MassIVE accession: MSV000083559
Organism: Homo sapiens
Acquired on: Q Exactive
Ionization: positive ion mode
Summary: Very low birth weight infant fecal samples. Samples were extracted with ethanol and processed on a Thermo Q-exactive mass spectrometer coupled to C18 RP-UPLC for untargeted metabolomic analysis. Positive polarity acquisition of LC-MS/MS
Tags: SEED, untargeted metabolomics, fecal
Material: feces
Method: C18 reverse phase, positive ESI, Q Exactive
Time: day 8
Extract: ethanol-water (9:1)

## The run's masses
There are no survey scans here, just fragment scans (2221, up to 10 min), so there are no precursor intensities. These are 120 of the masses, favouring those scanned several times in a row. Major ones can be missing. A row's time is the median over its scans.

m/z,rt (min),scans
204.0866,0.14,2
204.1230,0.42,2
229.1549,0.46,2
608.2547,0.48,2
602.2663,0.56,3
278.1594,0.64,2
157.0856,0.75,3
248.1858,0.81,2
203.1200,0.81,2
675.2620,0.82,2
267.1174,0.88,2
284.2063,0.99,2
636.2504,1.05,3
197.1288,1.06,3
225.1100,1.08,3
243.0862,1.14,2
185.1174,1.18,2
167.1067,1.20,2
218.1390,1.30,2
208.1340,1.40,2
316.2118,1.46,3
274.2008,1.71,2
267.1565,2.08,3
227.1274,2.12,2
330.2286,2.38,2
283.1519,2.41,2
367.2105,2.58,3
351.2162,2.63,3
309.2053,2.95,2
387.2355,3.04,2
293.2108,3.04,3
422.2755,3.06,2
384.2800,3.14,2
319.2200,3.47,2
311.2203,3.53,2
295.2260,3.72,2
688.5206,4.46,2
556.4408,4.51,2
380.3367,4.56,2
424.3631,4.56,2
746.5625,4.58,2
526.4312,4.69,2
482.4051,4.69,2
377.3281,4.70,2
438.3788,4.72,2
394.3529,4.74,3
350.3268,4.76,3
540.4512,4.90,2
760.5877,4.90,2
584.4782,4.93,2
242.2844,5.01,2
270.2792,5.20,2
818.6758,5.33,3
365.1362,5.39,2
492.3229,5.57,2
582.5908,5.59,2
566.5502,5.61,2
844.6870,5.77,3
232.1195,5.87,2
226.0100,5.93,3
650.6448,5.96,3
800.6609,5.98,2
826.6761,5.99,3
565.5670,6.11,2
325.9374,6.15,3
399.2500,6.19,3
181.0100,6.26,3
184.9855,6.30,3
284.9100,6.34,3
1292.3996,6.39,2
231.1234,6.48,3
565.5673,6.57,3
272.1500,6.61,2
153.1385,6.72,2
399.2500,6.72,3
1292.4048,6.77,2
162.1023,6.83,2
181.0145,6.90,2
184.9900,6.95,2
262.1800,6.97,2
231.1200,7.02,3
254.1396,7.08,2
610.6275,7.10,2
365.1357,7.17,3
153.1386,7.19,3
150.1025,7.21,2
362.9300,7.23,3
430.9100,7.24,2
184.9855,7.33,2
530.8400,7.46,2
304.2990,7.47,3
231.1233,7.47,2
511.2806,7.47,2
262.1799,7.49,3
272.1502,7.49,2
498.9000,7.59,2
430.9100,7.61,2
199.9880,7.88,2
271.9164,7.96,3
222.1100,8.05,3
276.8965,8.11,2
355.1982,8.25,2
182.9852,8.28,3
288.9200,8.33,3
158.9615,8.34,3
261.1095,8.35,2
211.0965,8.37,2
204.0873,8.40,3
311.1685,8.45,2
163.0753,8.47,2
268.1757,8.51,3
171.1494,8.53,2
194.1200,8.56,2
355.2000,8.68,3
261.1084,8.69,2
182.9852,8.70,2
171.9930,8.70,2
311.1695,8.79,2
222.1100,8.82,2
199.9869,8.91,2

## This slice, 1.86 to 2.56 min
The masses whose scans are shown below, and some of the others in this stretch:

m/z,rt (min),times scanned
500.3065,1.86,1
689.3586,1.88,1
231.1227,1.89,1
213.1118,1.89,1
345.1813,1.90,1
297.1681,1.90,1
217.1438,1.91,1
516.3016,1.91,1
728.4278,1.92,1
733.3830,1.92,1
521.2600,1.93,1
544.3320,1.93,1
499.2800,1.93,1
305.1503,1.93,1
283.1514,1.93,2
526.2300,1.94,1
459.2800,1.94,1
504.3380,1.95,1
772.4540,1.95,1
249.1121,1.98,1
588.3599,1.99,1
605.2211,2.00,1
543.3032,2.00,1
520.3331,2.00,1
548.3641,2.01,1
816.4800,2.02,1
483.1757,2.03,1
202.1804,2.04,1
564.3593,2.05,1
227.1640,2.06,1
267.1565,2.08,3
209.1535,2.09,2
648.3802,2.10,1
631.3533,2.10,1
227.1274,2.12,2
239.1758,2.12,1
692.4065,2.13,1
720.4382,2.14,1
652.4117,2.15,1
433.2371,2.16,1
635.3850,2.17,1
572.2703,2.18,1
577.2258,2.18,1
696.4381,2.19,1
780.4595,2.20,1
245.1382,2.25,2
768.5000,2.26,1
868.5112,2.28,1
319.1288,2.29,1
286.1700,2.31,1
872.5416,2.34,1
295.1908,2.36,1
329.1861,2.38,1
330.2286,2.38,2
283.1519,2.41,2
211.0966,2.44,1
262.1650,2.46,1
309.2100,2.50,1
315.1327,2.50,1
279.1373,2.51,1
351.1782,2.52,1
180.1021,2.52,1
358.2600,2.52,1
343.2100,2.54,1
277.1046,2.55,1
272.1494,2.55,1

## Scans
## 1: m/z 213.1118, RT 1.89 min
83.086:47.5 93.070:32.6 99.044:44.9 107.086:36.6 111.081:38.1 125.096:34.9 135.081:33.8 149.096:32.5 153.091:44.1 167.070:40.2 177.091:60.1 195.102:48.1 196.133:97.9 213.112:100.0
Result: Ion C11H17O4+, likely [M+H]+ of C11H16O4; structure open. Confidence 0.85.
Assigned peaks:
  213.112: C11H17O4+ (precursor)
  195.102: C11H15O3+ (H2O lost)
  177.091: C11H13O2+ (2 H2O lost)
  167.070: C9H11O3+ (C2H6O lost)
  153.091: C9H13O2+ (C2H4O2 lost)
  149.096: C10H13O+ (CH2O2 + H2O lost)
  135.081: C9H11O+ (C2H6O3 lost)
  125.096: C8H13O+ (C3H4O3 lost)
  111.081: C7H11O+
  107.086: C8H11+
  99.044: C5H7O2+
  93.070: C7H9+
  83.086: C6H11+

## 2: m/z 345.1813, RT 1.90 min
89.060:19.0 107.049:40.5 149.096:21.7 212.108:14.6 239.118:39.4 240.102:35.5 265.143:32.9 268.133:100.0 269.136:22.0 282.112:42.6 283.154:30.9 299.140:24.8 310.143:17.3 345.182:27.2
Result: The ion is C19H25N2O4+. Confidence 0.98.
Assigned peaks:
  345.182: C19H25N2O4+ (precursor)
  310.143: C19H20NO3+ (H2O + NH3 lost)
  299.140: C17H19N2O3+ (C2H6O lost)
  282.112: C17H16NO3+
  268.133: C17H18NO2+ (C2H7NO2 lost)
  265.143: C15H21O4+ (C4H4N2 lost)
  240.102: C15H14NO2+
  239.118: C15H15N2O+
  212.108: C14H14NO+
  149.096: C10H13O+
  107.049: C7H7O+

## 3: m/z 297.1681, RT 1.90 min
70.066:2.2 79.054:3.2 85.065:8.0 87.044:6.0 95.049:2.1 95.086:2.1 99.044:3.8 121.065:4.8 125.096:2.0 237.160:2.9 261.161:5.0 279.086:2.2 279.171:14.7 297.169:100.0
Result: Low-mass fragments fit 95.086 C7H11+, 87.044 C4H7O2+, 79.054 C6H7+, 70.066 C4H8N+. Often a marker: 70.066 (proline immonium); isomers are possible.

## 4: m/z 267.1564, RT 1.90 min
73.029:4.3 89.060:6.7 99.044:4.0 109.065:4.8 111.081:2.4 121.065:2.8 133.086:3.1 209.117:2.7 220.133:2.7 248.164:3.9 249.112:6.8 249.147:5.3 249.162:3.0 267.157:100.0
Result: Tentative composition C13H24NaO4+. A better scan would help confirm this. Confidence 0.77.
Assigned peaks:
  267.157: C13H24NaO4+ (precursor)
  249.147: C13H22NaO3+ (H2O lost)
  133.086: C6H13O3+
  121.065: C8H9O+
  111.081: C7H11O+
  109.065: C7H9O+
  99.044: C5H7O2+
  89.060: C4H9O2+
  73.029: C3H5O2+

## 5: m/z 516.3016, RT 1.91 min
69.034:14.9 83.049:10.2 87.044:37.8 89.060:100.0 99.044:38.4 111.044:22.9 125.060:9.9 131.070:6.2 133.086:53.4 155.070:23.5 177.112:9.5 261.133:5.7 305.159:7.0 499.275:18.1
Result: Tentative composition C22H46NO12+. Confidence 0.69.
Assigned peaks:
  499.275: C22H43O12+ (NH3 lost)
  261.133: C12H21O6+
  177.112: C8H17O4+
  155.070: C8H11O3+
  133.086: C6H13O3+
  131.070: C6H11O3+
  125.060: C7H9O2+
  111.044: C6H7O2+
  99.044: C5H7O2+
  89.060: C4H9O2+
  87.044: C4H7O2+
  83.049: C5H7O+
  69.034: C4H5O+
Possible structures for C22H42O12 [M+NH4]+ (probability):
  OCCOCCOCCOCCOC1COC2C(OCCOCCOCCOCCO)COC12 28%
  O=C(CCCCC(=O)OCCOCCOCCOCCO)OCCOCCOCCOCCO 6%
  OCCOCCOCCOCCOCCOC1COC2C(OCCOCCOCCO)COC12 (in silico) 3%
  none of these 63%

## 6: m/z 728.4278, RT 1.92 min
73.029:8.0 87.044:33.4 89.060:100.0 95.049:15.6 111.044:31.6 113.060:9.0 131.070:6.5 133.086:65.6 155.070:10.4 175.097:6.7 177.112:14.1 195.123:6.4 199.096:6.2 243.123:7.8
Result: Low-mass fragments fit 89.060 C4H9O2+, 87.044 C4H7O2+, 73.029 C3H5O2+. Often a marker: 89.060 (polyethylene glycol unit); isomers are possible.

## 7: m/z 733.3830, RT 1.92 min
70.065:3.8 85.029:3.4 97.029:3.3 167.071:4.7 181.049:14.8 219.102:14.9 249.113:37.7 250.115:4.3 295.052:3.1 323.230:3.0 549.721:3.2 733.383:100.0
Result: Low-mass fragments fit 85.029 C4H5O2+, 70.065 C4H8N+.

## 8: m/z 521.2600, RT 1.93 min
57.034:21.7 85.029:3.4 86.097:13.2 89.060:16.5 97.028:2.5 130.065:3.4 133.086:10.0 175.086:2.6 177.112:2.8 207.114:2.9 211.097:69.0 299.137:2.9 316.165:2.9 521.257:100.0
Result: Low-mass fragments fit 89.060 C4H9O2+, 86.097 C5H12N+, 57.034 C3H5O+. Often a marker: 89.060 (polyethylene glycol unit), 86.097 (leucine or isoleucine immonium); isomers are possible.

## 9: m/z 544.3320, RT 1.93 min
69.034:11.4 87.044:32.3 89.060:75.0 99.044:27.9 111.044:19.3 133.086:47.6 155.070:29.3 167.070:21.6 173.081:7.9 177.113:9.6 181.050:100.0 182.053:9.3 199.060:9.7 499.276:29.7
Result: Tentative composition C24H50NO12+. Confidence 0.63.
Assigned peaks:
  499.276: C22H43O12+ (C2H7N lost)
  199.060: C9H11O5+
  181.050: C9H9O4+
  177.113: C8H17O4+
  173.081: C8H13O4+
  167.070: C9H11O3+
  155.070: C8H11O3+
  133.086: C6H13O3+
  111.044: C6H7O2+
  99.044: C5H7O2+
  89.060: C4H9O2+
  87.044: C4H7O2+
  69.034: C4H5O+

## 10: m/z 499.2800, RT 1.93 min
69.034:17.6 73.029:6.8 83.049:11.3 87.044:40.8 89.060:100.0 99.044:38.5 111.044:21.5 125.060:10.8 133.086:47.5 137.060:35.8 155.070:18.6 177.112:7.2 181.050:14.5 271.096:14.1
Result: Ranked ion formulas (unconfirmed): C28H39N2O6+, score 0.18; C26H44O7P+, score 0.14. Low-mass fragments fit 89.060 C4H9O2+, 87.044 C4H7O2+, 73.029 C3H5O2+, 69.034 C4H5O+. Often a marker: 89.060 (polyethylene glycol unit); isomers are possible.

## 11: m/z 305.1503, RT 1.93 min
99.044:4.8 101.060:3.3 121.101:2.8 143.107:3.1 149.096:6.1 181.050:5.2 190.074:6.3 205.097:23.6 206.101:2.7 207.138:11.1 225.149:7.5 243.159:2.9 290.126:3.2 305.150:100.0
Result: Ranked ion formulas (unconfirmed): C16H21N2O4+, score 0.26. Low-mass fragments fit 121.101 C9H13+.

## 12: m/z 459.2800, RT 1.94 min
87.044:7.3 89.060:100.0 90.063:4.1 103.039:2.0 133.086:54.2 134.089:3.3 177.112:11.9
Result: [M+H]+ of C20H42O11, probably decaethylene glycol, OCCOCCOCCOCCOCCOCCOCCOCCOCCOCCO. Confidence 0.78.
Assigned peaks:
  177.112: C8H17O4+ (*CCOCCOCCOCCO)
  133.086: C6H13O3+ (*CCOCCOCCO)
  89.060: C4H9O2+ (*CCOCCO)
  87.044: C4H7O2+
Possible structures for C20H42O11 [M+H]+ (probability):
  decaethylene glycol, OCCOCCOCCOCCOCCOCCOCCOCCOCCOCCO 78%
  none of these 22%

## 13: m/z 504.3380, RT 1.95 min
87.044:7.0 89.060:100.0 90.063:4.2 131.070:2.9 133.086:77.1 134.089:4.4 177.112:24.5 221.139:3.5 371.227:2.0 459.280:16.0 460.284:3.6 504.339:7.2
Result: Tentatively CCOCCOCCOCCOCCOCCOCCOCCOCCOCCOCCO (C22H46O11, [M+NH4]+). Confidence 0.64.
Assigned peaks:
  504.339: C22H50NO11+ (precursor)
  459.280: C20H43O11+ (C2H7N lost)
  177.112: C8H17O4+
  133.086: C6H13O3+
  89.060: C4H9O2+
  87.044: C4H7O2+
Possible structures for C22H46O11 [M+NH4]+ (probability):
  CCOCCOCCOCCOCCOCCOCCOCCOCCOCCOCCO 64%
  OCCOCCOCCOCCOCCCCOCCOCCOCCOCCOCCO 3%
  none of these 33%

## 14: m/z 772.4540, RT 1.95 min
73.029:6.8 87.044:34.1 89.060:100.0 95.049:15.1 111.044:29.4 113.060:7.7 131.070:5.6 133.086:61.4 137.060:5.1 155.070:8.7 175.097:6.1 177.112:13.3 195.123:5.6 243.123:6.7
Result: Low-mass fragments fit 89.060 C4H9O2+, 87.044 C4H7O2+, 73.029 C3H5O2+. Often a marker: 89.060 (polyethylene glycol unit); isomers are possible.

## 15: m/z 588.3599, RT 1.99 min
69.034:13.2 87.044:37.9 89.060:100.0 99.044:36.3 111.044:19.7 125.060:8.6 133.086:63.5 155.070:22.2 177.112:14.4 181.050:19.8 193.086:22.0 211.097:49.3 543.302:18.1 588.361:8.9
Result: Ion C26H54NO13+, likely [M+NH4]+ of C26H50O13; structure open. A better scan would help confirm this. Confidence 0.83.
Assigned peaks:
  588.361: C26H54NO13+ (precursor)
  543.302: C24H47O13+ (C2H7N lost)
  211.097: C11H15O4+
  193.086: C11H13O3+
  181.050: C9H9O4+
  177.112: C8H17O4+
  155.070: C8H11O3+
  133.086: C6H13O3+
  125.060: C7H9O2+
  111.044: C6H7O2+
  99.044: C5H7O2+
  89.060: C4H9O2+
  87.044: C4H7O2+
  69.034: C4H5O+

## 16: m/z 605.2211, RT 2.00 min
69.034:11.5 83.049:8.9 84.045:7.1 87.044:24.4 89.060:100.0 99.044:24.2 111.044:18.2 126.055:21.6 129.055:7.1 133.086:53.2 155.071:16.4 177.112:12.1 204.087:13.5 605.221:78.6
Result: [M+Na]+ of C28H38O13; a weak lead is Lyoniresinol 9'-glucoside, COc1cc(C2c3c(cc(OC)c(O)c3OC)CC(CO)C2COC2OC(CO)C(O)C(O)C2O)cc(OC)c1O or something close to it. A better scan would help confirm this. Confidence 0.64.
Assigned peaks:
  605.221: C28H38NaO13+ (precursor)
  177.112: C8H17O4+
  155.071: C8H11O3+
  133.086: C6H13O3+
  129.055: C6H9O3+
  111.044: C6H7O2+
  99.044: C5H7O2+
  89.060: C4H9O2+
  87.044: C4H7O2+
  83.049: C5H7O+
  69.034: C4H5O+
Possible structures for C28H38O13 [M+Na]+ (probability):
  Lyoniresinol 9'-glucoside, COc1cc(C2c3c(cc(OC)c(O)c3OC)CC(CO)C2COC2OC(CO)C(O)C(O)C2O)cc(OC)c1O 21%
  Lyoniresinol 9-glucoside, COc1cc(C2c3c(cc(OC)c(O)c3OC)CC(COC3OC(CO)C(O)C(O)C3O)C2CO)cc(OC)c1O 4%
  COc1cc(C2c3c(cc(OC)c(O)c3OC)CC(CO)C2C2(OC)OC(CO)C(O)C(O)C2O)cc(OC)c1O 3%
  none of these 72%

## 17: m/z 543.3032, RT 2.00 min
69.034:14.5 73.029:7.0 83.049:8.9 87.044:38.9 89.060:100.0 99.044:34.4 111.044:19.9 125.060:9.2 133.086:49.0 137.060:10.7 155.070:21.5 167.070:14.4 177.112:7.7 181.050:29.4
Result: Ion C24H47O13+, likely [M+H]+ of C24H46O13; structure open. Confidence 0.90.
Assigned peaks:
  181.050: C9H9O4+
  177.112: C8H17O4+
  167.070: C9H11O3+
  155.070: C8H11O3+
  137.060: C8H9O2+
  133.086: C6H13O3+
  125.060: C7H9O2+
  111.044: C6H7O2+
  99.044: C5H7O2+
  89.060: C4H9O2+
  87.044: C4H7O2+
  83.049: C5H7O+
  73.029: C3H5O2+
  69.034: C4H5O+
Possible structures for C24H46O13 [M+H]+ (probability):
  OCCOCCOCCOCCOCCOC1COC2C(OCCOCCOCCOCCO)COC12 (in silico) 9%
  O=C(O)CCCCC(=O)OCCOCCOCCOCCOCCOCCOCCOCCOCCO 4%
  none of these 87%

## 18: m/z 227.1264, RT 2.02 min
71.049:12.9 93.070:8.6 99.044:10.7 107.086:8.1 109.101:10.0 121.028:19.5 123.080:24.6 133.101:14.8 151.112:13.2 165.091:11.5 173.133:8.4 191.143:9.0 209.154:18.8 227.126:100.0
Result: Low-mass fragments fit 173.133 C13H17+, 133.101 C10H13+, 109.101 C8H13+, 107.086 C8H11+, 93.070 C7H9+.

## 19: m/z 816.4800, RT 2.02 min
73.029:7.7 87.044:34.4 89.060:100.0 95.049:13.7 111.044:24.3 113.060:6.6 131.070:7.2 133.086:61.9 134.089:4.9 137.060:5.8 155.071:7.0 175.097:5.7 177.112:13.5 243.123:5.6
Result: Low-mass fragments fit 89.060 C4H9O2+, 87.044 C4H7O2+, 73.029 C3H5O2+. Often a marker: 89.060 (polyethylene glycol unit); isomers are possible.

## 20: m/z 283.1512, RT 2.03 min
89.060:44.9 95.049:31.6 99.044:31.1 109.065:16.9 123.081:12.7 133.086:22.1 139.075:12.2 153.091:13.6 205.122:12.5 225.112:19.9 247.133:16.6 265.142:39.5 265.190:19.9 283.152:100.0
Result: Ion C13H24NaO5+, likely [M+Na]+ of C13H24O5; structure open. A better scan would help confirm this. Confidence 0.73.
Assigned peaks:
  283.152: C13H24NaO5+ (precursor)
  265.142: C13H22NaO4+ (H2O lost)
  205.122: C13H17O2+
  153.091: C9H13O2+
  139.075: C8H11O2+
  133.086: C6H13O3+
  123.081: C8H11O+
  109.065: C7H9O+
  99.044: C5H7O2+
  95.049: C6H7O+
  89.060: C4H9O2+

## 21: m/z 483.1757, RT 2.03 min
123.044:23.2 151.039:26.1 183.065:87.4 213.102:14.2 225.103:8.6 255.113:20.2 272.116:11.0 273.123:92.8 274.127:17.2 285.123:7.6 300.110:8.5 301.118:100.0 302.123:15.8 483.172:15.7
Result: Ion C25H27N2O8+, likely [M+H]+ of C25H26N2O8; structure open. Confidence 0.76.
Assigned peaks:
  483.172: C25H27N2O8+ (precursor)
  301.118: C16H17N2O4+
  300.110: C13H18NO7+
  285.123: C16H17N2O3+
  273.123: C15H17N2O3+
  272.116: C15H16N2O3+•
  255.113: C15H15N2O2+
  225.103: C14H13N2O+
  213.102: C13H13N2O+
  183.065: C9H11O4+
  151.039: C8H7O3+
  123.044: C7H7O2+

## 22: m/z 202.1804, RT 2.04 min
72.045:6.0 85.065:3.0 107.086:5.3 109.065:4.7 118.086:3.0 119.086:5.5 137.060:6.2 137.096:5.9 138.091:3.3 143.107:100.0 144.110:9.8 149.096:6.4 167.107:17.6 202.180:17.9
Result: Tentatively Hexanoylcholine, CCCCCC(=O)OCC[N+](C)(C)C (C11H24NO2, [M]+). Confidence 0.70. Class: Organonitrogen compounds.
Assigned peaks:
  202.180: C11H24NO2+ (precursor)
  143.107: C8H15O2+ (C3H9N lost)
  109.065: C7H9O+
  107.086: C8H11+
  72.045: C3H6NO+
Possible structures for C11H24NO2 [M]+ (probability):
  Hexanoylcholine, CCCCCC(=O)OCC[N+](C)(C)C 70%
  none of these 30%

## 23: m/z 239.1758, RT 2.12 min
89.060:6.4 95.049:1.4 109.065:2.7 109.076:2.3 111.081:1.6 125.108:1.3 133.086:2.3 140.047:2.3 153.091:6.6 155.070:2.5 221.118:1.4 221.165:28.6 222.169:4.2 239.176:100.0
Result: The ion is C13H23N2O2+. Confidence 0.98.
Assigned peaks:
  239.176: C13H23N2O2+ (precursor)
  221.165: C13H21N2O+ (H2O lost)
  153.091: C9H13O2+ (C4H10N2 lost)
  125.108: C7H13N2+
  111.081: C7H11O+
  109.076: C6H9N2+
  109.065: C7H9O+
  95.049: C6H7O+

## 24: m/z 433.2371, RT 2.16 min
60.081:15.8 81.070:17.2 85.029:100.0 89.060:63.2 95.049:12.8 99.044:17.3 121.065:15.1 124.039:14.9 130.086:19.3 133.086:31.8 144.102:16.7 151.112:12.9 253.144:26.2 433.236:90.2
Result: Ion C20H37N2O6S+, likely [M+H]+ of C20H36N2O6S; structure open. A better scan would help confirm this. Confidence 0.83.
Assigned peaks:
  433.236: C20H37N2O6S+ (precursor)
  253.144: C14H21O4+
  151.112: C10H15O+
  144.102: C7H14NO2+
  133.086: C6H13O3+
  130.086: C6H12NO2+
  124.039: C6H6NO2+
  121.065: C8H9O+
  99.044: C5H7O2+
  95.049: C6H7O+
  89.060: C4H9O2+
  85.029: C4H5O2+
  81.070: C6H9+
  60.081: C3H10N+
Possible structures for C20H36N2O6S [M+H]+ (probability):
  CCCCCC=CC(CC(=O)OC(CC(=O)[O-])C[N+](C)(C)C)SCC(N)C(=O)O (in silico) 11%
  CCCCCC=CC(CC(=O)OC(CCC(=O)[O-])[N+](C)(C)C)SCC(N)C(=O)O (in silico) 3%
  none of these 86%

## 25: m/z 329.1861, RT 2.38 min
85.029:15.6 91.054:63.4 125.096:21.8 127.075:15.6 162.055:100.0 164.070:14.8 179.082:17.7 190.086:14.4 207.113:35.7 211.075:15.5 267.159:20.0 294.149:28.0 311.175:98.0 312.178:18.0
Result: Best structure, with high confidence: labetalol, CC(CCc1ccccc1)NCC(O)c1ccc(O)c(C(N)=O)c1 (C19H24N2O3, [M+H]+). Confidence 0.91.
Assigned peaks:
  311.175: C19H23N2O2+ (H2O lost)
  294.149: C19H20NO2+ (H2O + NH3 lost)
  211.075: C14H11O2+
  207.113: C11H15N2O2+
  190.086: C11H12NO2+
  179.082: C9H11N2O2+
  164.070: C9H10NO2+
  162.055: C9H8NO2+
  127.075: C7H11O2+
  125.096: C8H13O+
  91.054: C7H7+ benzyl/tropylium
  85.029: C4H5O2+
Possible structures for C19H24N2O3 [M+H]+ (probability):
  labetalol, CC(CCc1ccccc1)NCC(O)c1ccc(O)c(C(N)=O)c1 91%
  none of these 9%

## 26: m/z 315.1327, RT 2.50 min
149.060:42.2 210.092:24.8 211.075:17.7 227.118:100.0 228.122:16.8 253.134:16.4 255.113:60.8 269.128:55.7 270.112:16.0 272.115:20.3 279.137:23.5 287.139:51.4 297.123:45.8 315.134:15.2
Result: Ion C17H19N2O4+, likely [M+H]+ of C17H18N2O4; structure open. Confidence 0.94.
Assigned peaks:
  315.134: C17H19N2O4+ (precursor)
  297.123: C17H17N2O3+ (H2O lost)
  287.139: C16H19N2O3+ (CO lost)
  272.115: C15H16N2O3+•
  270.112: C16H16NO3+ (CH3NO lost)
  269.128: C16H17N2O2+ (CH2O2 lost)
  255.113: C15H15N2O2+ (C2H4O2 lost)
  253.134: C16H17N2O+ (CH2O3 lost)
  227.118: C14H15N2O+ (C3H4O3 lost)
  211.075: C14H11O2+
  210.092: C14H12NO+
  149.060: C9H9O2+
Possible structures for C17H18N2O4 [M+H]+ (probability):
  C=CC1=C(C)C(=O)NC1=Cc1[nH]c(C=O)c(CCC(=O)O)c1C 18%
  C=CC1=C(C)C(=Cc2[nH]c(C=O)c(CCC(=O)O)c2C)NC1=O 9%
  none of these 73%

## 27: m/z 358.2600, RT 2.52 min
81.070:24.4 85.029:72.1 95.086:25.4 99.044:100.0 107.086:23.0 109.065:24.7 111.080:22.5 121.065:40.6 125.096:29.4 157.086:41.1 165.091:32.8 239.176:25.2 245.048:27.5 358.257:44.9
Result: Lipid: CAR 12:1;O (C19H35NO5, [M+H]+).
Assigned peaks:
  358.257: C19H36NO5+ (precursor)
  165.091: C10H13O2+
  157.086: C8H13O3+
  125.096: C8H13O+
  121.065: C8H9O+
  111.080: C7H11O+
  109.065: C7H9O+
  107.086: C8H11+
  99.044: C5H7O2+
  95.086: C7H11+
  85.029: C4H5O2+
  81.070: C6H9+

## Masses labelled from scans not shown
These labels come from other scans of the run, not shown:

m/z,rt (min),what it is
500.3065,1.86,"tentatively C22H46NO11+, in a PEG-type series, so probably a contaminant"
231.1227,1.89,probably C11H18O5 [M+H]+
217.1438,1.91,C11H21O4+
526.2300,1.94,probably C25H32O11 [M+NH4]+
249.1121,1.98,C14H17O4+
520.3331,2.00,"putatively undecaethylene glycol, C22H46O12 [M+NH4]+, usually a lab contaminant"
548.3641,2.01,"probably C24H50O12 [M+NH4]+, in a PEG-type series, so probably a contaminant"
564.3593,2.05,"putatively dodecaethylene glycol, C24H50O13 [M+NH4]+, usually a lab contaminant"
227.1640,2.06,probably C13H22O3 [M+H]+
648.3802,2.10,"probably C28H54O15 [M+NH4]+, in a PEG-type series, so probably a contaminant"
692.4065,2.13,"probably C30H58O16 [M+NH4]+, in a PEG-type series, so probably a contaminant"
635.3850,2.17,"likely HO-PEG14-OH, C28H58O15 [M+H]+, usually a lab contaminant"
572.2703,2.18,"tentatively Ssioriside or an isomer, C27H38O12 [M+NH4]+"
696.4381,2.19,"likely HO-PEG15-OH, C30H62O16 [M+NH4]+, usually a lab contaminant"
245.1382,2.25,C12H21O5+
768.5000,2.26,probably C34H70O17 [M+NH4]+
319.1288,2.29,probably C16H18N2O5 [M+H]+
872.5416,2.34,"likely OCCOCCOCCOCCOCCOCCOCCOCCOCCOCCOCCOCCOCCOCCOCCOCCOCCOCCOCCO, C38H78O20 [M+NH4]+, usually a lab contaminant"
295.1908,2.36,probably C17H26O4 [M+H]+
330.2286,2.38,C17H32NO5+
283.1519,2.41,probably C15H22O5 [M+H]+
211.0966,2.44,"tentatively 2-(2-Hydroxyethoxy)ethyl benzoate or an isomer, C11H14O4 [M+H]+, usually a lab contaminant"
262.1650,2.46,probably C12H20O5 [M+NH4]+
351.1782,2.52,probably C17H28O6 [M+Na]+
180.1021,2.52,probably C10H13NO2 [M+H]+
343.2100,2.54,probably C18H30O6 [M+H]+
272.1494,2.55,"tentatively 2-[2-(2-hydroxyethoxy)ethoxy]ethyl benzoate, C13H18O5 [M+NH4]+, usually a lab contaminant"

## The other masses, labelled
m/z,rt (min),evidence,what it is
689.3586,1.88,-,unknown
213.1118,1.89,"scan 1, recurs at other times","probably C11H16O4 [M+H]+ (perhaps background, or a peak's tail)"
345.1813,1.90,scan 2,C19H25N2O4+
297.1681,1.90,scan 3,unknown
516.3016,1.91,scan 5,"tentatively C22H46NO12+, in a PEG-type series, so probably a contaminant"
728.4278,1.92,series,"probably a PEG-type polymer or detergent, one of a series with steps of C2H4O"
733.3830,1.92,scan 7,unknown
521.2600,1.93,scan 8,unknown
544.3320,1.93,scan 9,"tentatively C24H50NO12+, in a PEG-type series, so probably a contaminant"
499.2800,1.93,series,"probably a PEG-type polymer or detergent, one of a series with steps of C2H4O"
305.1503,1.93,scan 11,unknown
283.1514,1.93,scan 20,probably C13H24O5 [M+Na]+
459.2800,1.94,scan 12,"likely decaethylene glycol, C20H42O11 [M+H]+, usually a lab contaminant"
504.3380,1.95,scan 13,"tentatively CCOCCOCCOCCOCCOCCOCCOCCOCCOCCOCCO, C22H46O11 [M+NH4]+, usually a lab contaminant"
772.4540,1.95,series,"probably a PEG-type polymer or detergent, one of a series with steps of C2H4O"
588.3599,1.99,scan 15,"probably C26H50O13 [M+NH4]+, in a PEG-type series, so probably a contaminant"
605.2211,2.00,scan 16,"tentatively Lyoniresinol 9'-glucoside or an isomer, C28H38O13 [M+Na]+"
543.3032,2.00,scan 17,"probably C24H46O13 [M+H]+, in a PEG-type series, so probably a contaminant"
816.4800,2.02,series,"probably a PEG-type polymer or detergent, one of a series with steps of C2H4O"
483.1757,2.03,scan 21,probably C25H26N2O8 [M+H]+
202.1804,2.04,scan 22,"tentatively Hexanoylcholine, C11H24NO2 [M]+"
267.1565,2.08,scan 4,tentatively C13H24NaO4+
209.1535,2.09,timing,probably [M+H-H2O]+ of the molecule that gives 227.1640 (C13H22O3)
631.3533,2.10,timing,"probably [M+H]+ of the molecule that gives 648.3802 (C28H54O15), in a PEG-type series, so probably a contaminant"
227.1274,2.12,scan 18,unknown
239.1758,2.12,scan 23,C13H23N2O2+
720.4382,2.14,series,"probably a PEG-type polymer or detergent, one of a series with steps of C2H4O"
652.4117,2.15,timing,"probably [M+NH4]+ of the molecule that gives 635.3850 (likely HO-PEG14-OH), usually a lab contaminant"
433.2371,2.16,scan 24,probably C20H36N2O6S [M+H]+
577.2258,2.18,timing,probably [M+Na]+ of the molecule that gives 572.2703 (tentatively Ssioriside or an isomer)
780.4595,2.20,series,"probably a PEG-type polymer or detergent, one of a series with steps of C2H4O"
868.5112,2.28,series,"probably a PEG-type polymer or detergent, one of a series with steps of C2H4O"
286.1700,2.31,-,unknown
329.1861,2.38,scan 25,"labetalol, C19H24N2O3 [M+H]+"
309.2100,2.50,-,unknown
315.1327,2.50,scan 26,probably C17H18N2O4 [M+H]+
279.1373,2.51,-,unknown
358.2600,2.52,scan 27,"CAR 12:1;O, C19H35NO5 [M+H]+"
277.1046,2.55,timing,"probably [M+Na]+ of the molecule that gives 272.1494 (tentatively 2-[2-(2-hydroxyethoxy)ethoxy]ethyl benzoate), usually a lab contaminant"

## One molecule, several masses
- At 2.06 min, 2 masses probably come from one molecule, C13H22O3: 227.1640 [M+H]+ and 209.1535 [M+H-H2O]+.
- At 2.10 min, 2 masses probably come from one molecule, C28H54O15, in a PEG-type series, so probably a contaminant: 648.3802 [M+NH4]+ and 631.3533 [M+H]+.
- At 2.17 min, 2 masses probably come from one molecule, likely HO-PEG14-OH (C28H58O15), usually a lab contaminant: 635.3850 [M+H]+ and 652.4117 [M+NH4]+.
- At 2.18 min, 2 masses probably come from one molecule, tentatively Ssioriside or an isomer (C27H38O12): 572.2703 [M+NH4]+ and 577.2258 [M+Na]+.
- At 2.55 min, 2 masses probably come from one molecule, tentatively 2-[2-(2-hydroxyethoxy)ethoxy]ethyl benzoate (C13H18O5), usually a lab contaminant: 272.1494 [M+NH4]+ and 277.1046 [M+Na]+.